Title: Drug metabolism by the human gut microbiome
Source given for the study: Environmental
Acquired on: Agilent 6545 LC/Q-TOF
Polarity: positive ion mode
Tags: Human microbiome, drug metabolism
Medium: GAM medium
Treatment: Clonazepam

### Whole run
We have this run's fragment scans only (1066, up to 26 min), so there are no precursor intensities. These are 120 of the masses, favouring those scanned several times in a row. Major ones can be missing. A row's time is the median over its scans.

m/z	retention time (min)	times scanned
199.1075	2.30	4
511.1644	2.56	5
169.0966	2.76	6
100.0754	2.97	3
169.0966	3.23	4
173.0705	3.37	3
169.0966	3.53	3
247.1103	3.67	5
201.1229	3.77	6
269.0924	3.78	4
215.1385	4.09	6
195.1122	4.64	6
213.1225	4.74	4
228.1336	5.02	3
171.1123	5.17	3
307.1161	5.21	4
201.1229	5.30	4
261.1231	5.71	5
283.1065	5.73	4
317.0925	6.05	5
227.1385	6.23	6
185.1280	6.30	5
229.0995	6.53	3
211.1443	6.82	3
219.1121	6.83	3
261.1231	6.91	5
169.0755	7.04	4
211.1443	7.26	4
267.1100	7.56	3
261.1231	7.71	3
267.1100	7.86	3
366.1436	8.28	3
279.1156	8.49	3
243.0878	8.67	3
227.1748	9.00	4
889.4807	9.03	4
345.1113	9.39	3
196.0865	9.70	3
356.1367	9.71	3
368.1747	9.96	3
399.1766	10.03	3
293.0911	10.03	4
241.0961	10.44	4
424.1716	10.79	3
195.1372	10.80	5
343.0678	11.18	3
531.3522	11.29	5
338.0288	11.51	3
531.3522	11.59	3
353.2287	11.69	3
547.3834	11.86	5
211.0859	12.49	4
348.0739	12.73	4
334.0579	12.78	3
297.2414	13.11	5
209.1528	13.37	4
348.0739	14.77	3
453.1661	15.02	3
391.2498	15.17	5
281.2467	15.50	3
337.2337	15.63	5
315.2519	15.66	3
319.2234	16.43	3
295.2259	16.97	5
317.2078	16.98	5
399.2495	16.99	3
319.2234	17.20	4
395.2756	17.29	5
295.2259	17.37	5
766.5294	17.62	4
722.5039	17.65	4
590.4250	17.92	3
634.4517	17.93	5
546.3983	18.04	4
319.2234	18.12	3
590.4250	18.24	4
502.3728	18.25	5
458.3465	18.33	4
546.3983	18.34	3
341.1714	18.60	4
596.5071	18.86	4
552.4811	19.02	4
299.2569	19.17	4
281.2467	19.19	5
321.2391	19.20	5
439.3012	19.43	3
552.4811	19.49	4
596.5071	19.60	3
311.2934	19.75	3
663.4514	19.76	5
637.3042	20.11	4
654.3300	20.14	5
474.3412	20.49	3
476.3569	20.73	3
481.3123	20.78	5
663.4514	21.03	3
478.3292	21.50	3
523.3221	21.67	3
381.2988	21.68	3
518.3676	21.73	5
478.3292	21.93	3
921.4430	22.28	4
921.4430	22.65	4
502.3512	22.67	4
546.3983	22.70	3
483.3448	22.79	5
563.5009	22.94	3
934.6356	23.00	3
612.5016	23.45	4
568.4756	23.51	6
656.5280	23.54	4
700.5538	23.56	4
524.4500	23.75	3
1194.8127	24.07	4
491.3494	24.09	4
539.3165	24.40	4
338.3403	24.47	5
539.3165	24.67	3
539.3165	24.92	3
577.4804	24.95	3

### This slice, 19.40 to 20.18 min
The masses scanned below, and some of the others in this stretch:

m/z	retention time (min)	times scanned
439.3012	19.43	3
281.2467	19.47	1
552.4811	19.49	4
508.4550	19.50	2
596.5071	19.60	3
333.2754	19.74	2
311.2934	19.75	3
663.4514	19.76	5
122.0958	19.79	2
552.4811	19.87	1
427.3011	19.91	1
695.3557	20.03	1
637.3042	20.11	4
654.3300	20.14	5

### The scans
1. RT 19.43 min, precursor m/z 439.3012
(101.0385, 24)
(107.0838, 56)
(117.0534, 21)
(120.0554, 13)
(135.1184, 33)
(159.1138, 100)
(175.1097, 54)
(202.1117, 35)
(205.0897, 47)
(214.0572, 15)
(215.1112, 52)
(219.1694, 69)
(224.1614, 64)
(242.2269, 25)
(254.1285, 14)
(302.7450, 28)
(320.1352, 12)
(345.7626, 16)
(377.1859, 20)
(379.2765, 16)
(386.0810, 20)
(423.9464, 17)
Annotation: Mass differences fit C2H4O2 to 379.2765. Low-mass fragments fit 117.0534 C5H9O3+, 101.0385 C8H5+.

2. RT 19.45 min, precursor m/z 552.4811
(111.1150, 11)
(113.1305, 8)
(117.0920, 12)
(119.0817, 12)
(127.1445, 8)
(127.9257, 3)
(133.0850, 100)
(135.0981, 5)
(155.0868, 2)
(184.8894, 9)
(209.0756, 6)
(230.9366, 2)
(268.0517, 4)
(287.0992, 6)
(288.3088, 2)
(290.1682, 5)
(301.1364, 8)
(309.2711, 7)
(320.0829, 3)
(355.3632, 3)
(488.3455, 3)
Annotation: Tentative composition C30H66NO7+. Confidence 0.58.
Possible structures for C30H62O7 [M+NH4]+ (probability):
38% CCCCCCCCCCCCCCCCCCOCCOCCOCCOCCOCCOCCO
62% none of these
Peak formulas, by exact mass:
117.0920 = C6H13O2+
111.1150 = C8H15+

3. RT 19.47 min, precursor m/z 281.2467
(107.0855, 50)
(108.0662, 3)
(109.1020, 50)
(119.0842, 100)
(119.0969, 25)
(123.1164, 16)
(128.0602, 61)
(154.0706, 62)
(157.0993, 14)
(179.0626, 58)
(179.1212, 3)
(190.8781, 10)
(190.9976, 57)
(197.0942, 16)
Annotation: Likely formula C18H32O2 ([M+H]+, ion C18H33O2+). Some main peaks are unassigned, so the spectrum may be mixed.

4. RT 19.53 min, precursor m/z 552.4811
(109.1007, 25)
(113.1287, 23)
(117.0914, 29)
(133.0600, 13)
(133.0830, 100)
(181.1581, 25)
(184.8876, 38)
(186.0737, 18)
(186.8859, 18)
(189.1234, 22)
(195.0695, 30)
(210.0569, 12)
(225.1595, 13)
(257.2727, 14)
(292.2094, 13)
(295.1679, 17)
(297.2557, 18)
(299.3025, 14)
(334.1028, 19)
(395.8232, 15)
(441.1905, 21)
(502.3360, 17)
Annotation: Low-mass fragments fit 117.0914 C6H13O2+, 109.1007 C8H13+.

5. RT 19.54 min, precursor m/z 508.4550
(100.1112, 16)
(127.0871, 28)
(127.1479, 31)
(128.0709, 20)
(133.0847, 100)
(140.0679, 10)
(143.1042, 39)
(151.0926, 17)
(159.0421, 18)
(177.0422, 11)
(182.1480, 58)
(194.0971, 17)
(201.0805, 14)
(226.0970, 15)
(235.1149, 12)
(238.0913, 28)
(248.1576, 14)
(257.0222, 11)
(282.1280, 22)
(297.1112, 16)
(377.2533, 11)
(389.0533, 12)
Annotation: Low-mass fragments fit 127.1479 C9H19+, 127.0871 C6H11N2O+, 100.1112 C6H14N+.

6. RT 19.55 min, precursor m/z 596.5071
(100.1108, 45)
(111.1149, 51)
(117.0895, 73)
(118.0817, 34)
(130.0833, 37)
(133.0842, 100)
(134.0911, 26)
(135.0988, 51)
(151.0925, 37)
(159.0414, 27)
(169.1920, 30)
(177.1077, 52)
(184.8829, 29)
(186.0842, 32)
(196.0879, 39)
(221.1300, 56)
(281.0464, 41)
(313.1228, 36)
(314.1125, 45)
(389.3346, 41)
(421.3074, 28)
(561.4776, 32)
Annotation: Low-mass fragments fit 100.1108 C6H14N+.

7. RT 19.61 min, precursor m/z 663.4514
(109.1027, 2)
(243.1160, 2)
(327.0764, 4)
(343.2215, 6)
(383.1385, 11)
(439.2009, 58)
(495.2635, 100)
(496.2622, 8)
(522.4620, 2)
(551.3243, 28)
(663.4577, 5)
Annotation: [M+H]+ of C42H63O4P; probably Tris(2,4-di-tert-butylphenyl)phosphate, CC(C)(C)c1ccc(OP(=O)(Oc2ccc(C(C)(C)C)cc2C(C)(C)C)Oc2ccc(C(C)(C)C)cc2C(C)(C)C)c(C(C)(C)C)c1 or a near isomer. Confidence 0.81.
Possible structures for C42H63O4P [M+H]+ (probability):
42% Tris(2,4-di-tert-butylphenyl)phosphate, CC(C)(C)c1ccc(OP(=O)(Oc2ccc(C(C)(C)C)cc2C(C)(C)C)Oc2ccc(C(C)(C)C)cc2C(C)(C)C)c(C(C)(C)C)c1
3% tris(3,5-ditert-butylphenyl) phosphate, CC(C)(C)c1cc(OP(=O)(Oc2cc(C(C)(C)C)cc(C(C)(C)C)c2)Oc2cc(C(C)(C)C)cc(C(C)(C)C)c2)cc(C(C)(C)C)c1
55% none of these
Peak formulas, by exact mass:
663.4577 = precursor
551.3243 = C34H48O4P+
495.2635 = C30H40O4P+
439.2009 = C26H32O4P+
383.1385 = C22H24O4P+

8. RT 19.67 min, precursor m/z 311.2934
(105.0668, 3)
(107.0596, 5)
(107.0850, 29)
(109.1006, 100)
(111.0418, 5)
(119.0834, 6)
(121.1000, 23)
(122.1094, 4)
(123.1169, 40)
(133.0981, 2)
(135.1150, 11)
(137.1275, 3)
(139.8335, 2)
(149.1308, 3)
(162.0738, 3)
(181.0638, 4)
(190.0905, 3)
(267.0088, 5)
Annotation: Likely formula C20H38O2 ([M+H]+, ion C20H39O2+). Confidence 0.83.
Peak formulas, by exact mass:
135.1150 = C10H15+
123.1169 = C9H15+
121.1000 = C9H13+
109.1006 = C8H13+
107.0850 = C8H11+

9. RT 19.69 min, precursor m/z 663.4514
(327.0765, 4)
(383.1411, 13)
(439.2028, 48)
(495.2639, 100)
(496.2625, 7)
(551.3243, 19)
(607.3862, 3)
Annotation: [M+H]+ of C42H63O4P; probably Tris(2,4-di-tert-butylphenyl)phosphate, CC(C)(C)c1ccc(OP(=O)(Oc2ccc(C(C)(C)C)cc2C(C)(C)C)Oc2ccc(C(C)(C)C)cc2C(C)(C)C)c(C(C)(C)C)c1 or a near isomer. Confidence 0.82. Class: Organic phosphoric acids and derivatives.
Possible structures for C42H63O4P [M+H]+ (probability):
43% Tris(2,4-di-tert-butylphenyl)phosphate, CC(C)(C)c1ccc(OP(=O)(Oc2ccc(C(C)(C)C)cc2C(C)(C)C)Oc2ccc(C(C)(C)C)cc2C(C)(C)C)c(C(C)(C)C)c1
3% tris(3,5-ditert-butylphenyl) phosphate, CC(C)(C)c1cc(OP(=O)(Oc2cc(C(C)(C)C)cc(C(C)(C)C)c2)Oc2cc(C(C)(C)C)cc(C(C)(C)C)c2)cc(C(C)(C)C)c1
54% none of these
Peak formulas, by exact mass:
551.3243 = C34H48O4P+
495.2639 = C30H40O4P+
439.2028 = C26H32O4P+
383.1411 = C22H24O4P+

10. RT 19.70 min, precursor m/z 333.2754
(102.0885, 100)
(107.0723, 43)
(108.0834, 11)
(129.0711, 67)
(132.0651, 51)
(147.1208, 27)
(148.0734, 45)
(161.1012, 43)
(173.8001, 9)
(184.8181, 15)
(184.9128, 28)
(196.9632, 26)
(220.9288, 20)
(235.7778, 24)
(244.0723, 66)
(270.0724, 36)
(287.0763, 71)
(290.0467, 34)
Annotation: Elutes with scan 8, and together they fit one molecule, C20H38O2, as [M+H]+ there and [M+Na]+ here. That would make the ion C20H38NaO2+.

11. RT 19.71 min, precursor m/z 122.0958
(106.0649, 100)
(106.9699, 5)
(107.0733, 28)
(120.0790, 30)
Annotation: Tentatively N,N-Dimethylaniline, CN(C)c1ccccc1 or a related isomer (C8H11N, [M+H]+). Confidence 0.58.
Possible structures for C8H11N [M+H]+ (probability):
29% N,N-Dimethylaniline, CN(C)c1ccccc1
5% 2,4,6-Trimethylpyridine, Cc1cc(C)nc(C)c1
66% none of these
Peak formulas, by exact mass:
106.0649 = C7H8N+ (CH4 lost)

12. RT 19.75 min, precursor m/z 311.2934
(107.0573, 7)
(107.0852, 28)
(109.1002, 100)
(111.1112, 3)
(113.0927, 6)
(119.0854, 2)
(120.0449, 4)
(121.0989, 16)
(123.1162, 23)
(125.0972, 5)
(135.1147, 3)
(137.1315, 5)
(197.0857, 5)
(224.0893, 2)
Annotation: Likely formula C20H38O2 ([M+H]+, ion C20H39O2+). Confidence 0.72.
Peak formulas, by exact mass:
137.1315 = C10H17+
123.1162 = C9H15+
109.1002 = C8H13+
107.0852 = C8H11+

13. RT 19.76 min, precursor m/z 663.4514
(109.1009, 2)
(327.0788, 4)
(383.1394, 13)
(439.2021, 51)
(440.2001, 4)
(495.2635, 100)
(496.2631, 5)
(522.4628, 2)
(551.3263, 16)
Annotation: [M+H]+ of C42H63O4P; probably Tris(2,4-di-tert-butylphenyl)phosphate, CC(C)(C)c1ccc(OP(=O)(Oc2ccc(C(C)(C)C)cc2C(C)(C)C)Oc2ccc(C(C)(C)C)cc2C(C)(C)C)c(C(C)(C)C)c1 or a near isomer. Confidence 0.82.
Possible structures for C42H63O4P [M+H]+ (probability):
43% Tris(2,4-di-tert-butylphenyl)phosphate, CC(C)(C)c1ccc(OP(=O)(Oc2ccc(C(C)(C)C)cc2C(C)(C)C)Oc2ccc(C(C)(C)C)cc2C(C)(C)C)c(C(C)(C)C)c1
3% tris(3,5-ditert-butylphenyl) phosphate, CC(C)(C)c1cc(OP(=O)(Oc2cc(C(C)(C)C)cc(C(C)(C)C)c2)Oc2cc(C(C)(C)C)cc(C(C)(C)C)c2)cc(C(C)(C)C)c1
54% none of these
Peak formulas, by exact mass:
551.3263 = C34H48O4P+
495.2635 = C30H40O4P+
439.2021 = C26H32O4P+
383.1394 = C22H24O4P+

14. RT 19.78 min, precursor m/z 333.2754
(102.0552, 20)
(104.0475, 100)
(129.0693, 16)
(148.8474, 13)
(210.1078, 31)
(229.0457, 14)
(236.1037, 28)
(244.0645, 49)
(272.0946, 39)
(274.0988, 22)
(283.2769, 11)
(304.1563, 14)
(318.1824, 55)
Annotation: Elutes with scan 8, and together they fit one molecule, C20H38O2, as [M+H]+ there and [M+Na]+ here. The ion is then C20H38NaO2+.

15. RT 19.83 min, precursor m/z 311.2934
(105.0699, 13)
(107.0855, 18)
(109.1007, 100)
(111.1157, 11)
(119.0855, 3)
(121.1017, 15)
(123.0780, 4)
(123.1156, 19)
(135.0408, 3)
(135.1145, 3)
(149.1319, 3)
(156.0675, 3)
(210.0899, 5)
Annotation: Likely formula C20H38O2 ([M+H]+, ion C20H39O2+). Confidence 0.72.
Possible structures for C20H38O2 [M+H]+ (probability):
13% 13E-Octadecenyl acetate, CCCCC=CCCCCCCCCCCCCOC(C)=O
3% [(Z)-octadec-14-enyl] acetate, CCCC=CCCCCCCCCCCCCCOC(C)=O
84% none of these
Peak formulas, by exact mass:
123.1156 = C9H15+
121.1017 = C9H13+
111.1157 = C8H15+
109.1007 = C8H13+
107.0855 = C8H11+
105.0699 = C8H9+

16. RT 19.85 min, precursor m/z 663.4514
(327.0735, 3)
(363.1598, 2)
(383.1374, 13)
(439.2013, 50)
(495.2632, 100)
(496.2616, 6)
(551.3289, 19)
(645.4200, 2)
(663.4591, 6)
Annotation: [M+H]+ of C42H63O4P; probably Tris(2,4-di-tert-butylphenyl)phosphate, CC(C)(C)c1ccc(OP(=O)(Oc2ccc(C(C)(C)C)cc2C(C)(C)C)Oc2ccc(C(C)(C)C)cc2C(C)(C)C)c(C(C)(C)C)c1 or a near isomer. Confidence 0.82.
Possible structures for C42H63O4P [M+H]+ (probability):
43% Tris(2,4-di-tert-butylphenyl)phosphate, CC(C)(C)c1ccc(OP(=O)(Oc2ccc(C(C)(C)C)cc2C(C)(C)C)Oc2ccc(C(C)(C)C)cc2C(C)(C)C)c(C(C)(C)C)c1
3% tris(3,5-ditert-butylphenyl) phosphate, CC(C)(C)c1cc(OP(=O)(Oc2cc(C(C)(C)C)cc(C(C)(C)C)c2)Oc2cc(C(C)(C)C)cc(C(C)(C)C)c2)cc(C(C)(C)C)c1
54% none of these
Peak formulas, by exact mass:
551.3289 = C34H48O4P+
495.2632 = C30H40O4P+
439.2013 = C26H32O4P+
383.1374 = C22H24O4P+

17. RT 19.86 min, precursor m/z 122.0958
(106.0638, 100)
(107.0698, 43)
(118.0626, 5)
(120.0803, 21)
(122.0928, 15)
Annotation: Tentatively N,N-Dimethylaniline, CN(C)c1ccccc1 or a related isomer (C8H11N, [M+H]+). Confidence 0.59.
Possible structures for C8H11N [M+H]+ (probability):
29% N,N-Dimethylaniline, CN(C)c1ccccc1
5% 2,4,6-Trimethylpyridine, Cc1cc(C)nc(C)c1
66% none of these
Peak formulas, by exact mass:
106.0638 = C7H8N+ (CH4 lost)

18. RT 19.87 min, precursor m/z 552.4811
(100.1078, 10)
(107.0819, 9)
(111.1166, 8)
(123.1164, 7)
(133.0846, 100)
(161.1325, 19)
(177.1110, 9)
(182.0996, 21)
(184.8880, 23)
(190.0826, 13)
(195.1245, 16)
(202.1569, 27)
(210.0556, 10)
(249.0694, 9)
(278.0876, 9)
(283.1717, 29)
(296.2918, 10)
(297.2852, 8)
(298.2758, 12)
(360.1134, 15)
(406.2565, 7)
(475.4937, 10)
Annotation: Tentative composition C30H66NO7+. Confidence 0.58.
Peak formulas, by exact mass:
296.2918 = C19H38NO+
283.1717 = C12H27O7+
202.1569 = C14H20N+
161.1325 = C12H17+
123.1164 = C9H15+
111.1166 = C8H15+

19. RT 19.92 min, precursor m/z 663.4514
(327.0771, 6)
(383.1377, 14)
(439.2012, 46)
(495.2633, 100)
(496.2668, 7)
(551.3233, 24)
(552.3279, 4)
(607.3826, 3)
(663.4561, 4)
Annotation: [M+H]+ of C42H63O4P; probably Tris(2,4-di-tert-butylphenyl)phosphate, CC(C)(C)c1ccc(OP(=O)(Oc2ccc(C(C)(C)C)cc2C(C)(C)C)Oc2ccc(C(C)(C)C)cc2C(C)(C)C)c(C(C)(C)C)c1 or a near isomer. Confidence 0.82.
Possible structures for C42H63O4P [M+H]+ (probability):
43% Tris(2,4-di-tert-butylphenyl)phosphate, CC(C)(C)c1ccc(OP(=O)(Oc2ccc(C(C)(C)C)cc2C(C)(C)C)Oc2ccc(C(C)(C)C)cc2C(C)(C)C)c(C(C)(C)C)c1
3% tris(3,5-ditert-butylphenyl) phosphate, CC(C)(C)c1cc(OP(=O)(Oc2cc(C(C)(C)C)cc(C(C)(C)C)c2)Oc2cc(C(C)(C)C)cc(C(C)(C)C)c2)cc(C(C)(C)C)c1
54% none of these
Peak formulas, by exact mass:
663.4561 = precursor
551.3233 = C34H48O4P+
495.2633 = C30H40O4P+
439.2012 = C26H32O4P+
383.1377 = C22H24O4P+

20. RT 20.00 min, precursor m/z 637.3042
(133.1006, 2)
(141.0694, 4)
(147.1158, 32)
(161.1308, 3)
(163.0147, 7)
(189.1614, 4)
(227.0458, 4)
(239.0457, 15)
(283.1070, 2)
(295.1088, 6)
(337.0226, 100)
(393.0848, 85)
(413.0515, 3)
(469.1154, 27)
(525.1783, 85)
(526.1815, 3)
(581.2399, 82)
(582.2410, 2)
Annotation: Tentative composition C33H51O8P2+. Confidence 0.63.
Peak formulas, by exact mass:
581.2399 = C29H43O8P2+ (C4H8 lost)
525.1783 = C25H35O8P2+
469.1154 = C21H27O8P2+
393.0848 = C15H23O8P2+
239.0457 = C11H12O4P+
189.1614 = C14H21+
163.0147 = C5H8O4P+
147.1158 = C11H15+
141.0694 = C11H9+

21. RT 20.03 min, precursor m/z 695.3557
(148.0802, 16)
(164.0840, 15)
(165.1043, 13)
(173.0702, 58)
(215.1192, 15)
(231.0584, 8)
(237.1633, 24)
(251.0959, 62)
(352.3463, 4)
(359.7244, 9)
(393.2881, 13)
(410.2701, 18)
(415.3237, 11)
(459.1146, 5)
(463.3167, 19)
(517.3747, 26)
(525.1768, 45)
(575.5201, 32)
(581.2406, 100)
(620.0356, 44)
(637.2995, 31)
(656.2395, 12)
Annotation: Tentative composition C35H57N2O8P2+. This ion alone may not settle the call. Confidence 0.72.
Peak formulas, by exact mass:
637.2995 = C33H51O8P2+ (C2H6N2 lost)
581.2406 = C29H43O8P2+
525.1768 = C25H35O8P2+
173.0702 = C10H9N2O+

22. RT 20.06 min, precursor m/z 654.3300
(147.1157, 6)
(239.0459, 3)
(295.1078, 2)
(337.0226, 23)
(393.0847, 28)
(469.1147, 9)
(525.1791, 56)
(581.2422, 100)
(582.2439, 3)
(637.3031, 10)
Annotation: [M+NH4]+ of C33H50O8P2, probably CC(C)(C)c1ccc(OP2(=O)OCC3(CO2)COP(=O)(Oc2ccc(C(C)(C)C)cc2C(C)(C)C)OC3)c(C(C)(C)C)c1. Confidence 0.72. Class: Organic phosphoric acids and derivatives.
Possible structures for C33H50O8P2 [M+NH4]+ (probability):
72% CC(C)(C)c1ccc(OP2(=O)OCC3(CO2)COP(=O)(Oc2ccc(C(C)(C)C)cc2C(C)(C)C)OC3)c(C(C)(C)C)c1
28% none of these
Peak formulas, by exact mass:
637.3031 = C33H51O8P2+ (NH3 lost)
581.2422 = C29H43O8P2+ (C4H11N lost)
525.1791 = C25H35O8P2+
469.1147 = C21H27O8P2+
393.0847 = C15H23O8P2+
147.1157 = C11H15+

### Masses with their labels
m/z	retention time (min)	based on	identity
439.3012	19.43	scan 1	unknown
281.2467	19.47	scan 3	probably C18H32O2 [M+H]+ (the spectrum may be mixed)
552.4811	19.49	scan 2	tentatively C30H66NO7+, in a PEG-type series, so probably a contaminant
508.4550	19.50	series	probably a PEG-type polymer or detergent, in a series 44.026 Da apart in neutral mass
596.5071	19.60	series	probably a PEG-type polymer or detergent, in a series 44.026 Da apart in neutral mass
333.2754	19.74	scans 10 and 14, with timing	probably [M+Na]+ of the molecule that gives 311.2934 (C20H38O2)
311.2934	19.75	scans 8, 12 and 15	probably C20H38O2 [M+H]+
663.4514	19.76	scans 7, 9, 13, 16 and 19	likely Tris(2,4-di-tert-butylphenyl)phosphate or an isomer, C42H63O4P [M+H]+, usually a lab contaminant
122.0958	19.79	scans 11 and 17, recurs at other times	tentatively N,N-Dimethylaniline or an isomer, C8H11N [M+H]+, usually a lab contaminant (perhaps background, or a peak's tail)
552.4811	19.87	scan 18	tentatively C30H66NO7+, in a PEG-type series, so probably a contaminant
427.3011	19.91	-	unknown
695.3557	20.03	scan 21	tentatively C35H57N2O8P2+
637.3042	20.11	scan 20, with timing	probably [M+H]+ of the molecule that gives 654.3300 (C33H50O8P2), usually a lab contaminant
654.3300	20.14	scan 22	likely CC(C)(C)c1ccc(OP2(=O)OCC3(CO2)COP(=O)(Oc2ccc(C(C)(C)C)cc2C(C)(C)C)OC3)c(C(C)(C)C)c1, C33H50O8P2 [M+NH4]+, usually a lab contaminant

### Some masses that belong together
- At 19.75 min, 2 masses probably come from one molecule, C20H38O2: 311.2934 [M+H]+ and 333.2754 [M+Na]+.
- At 20.14 min, 2 masses probably come from one molecule, likely CC(C)(C)c1ccc(OP2(=O)OCC3(CO2)COP(=O)(Oc2ccc(C(C)(C)C)cc2C(C)(C)C)OC3)c(C(C)(C)C)c1 (C33H50O8P2), usually a lab contaminant: 654.3300 [M+NH4]+ and 637.3042 [M+H]+.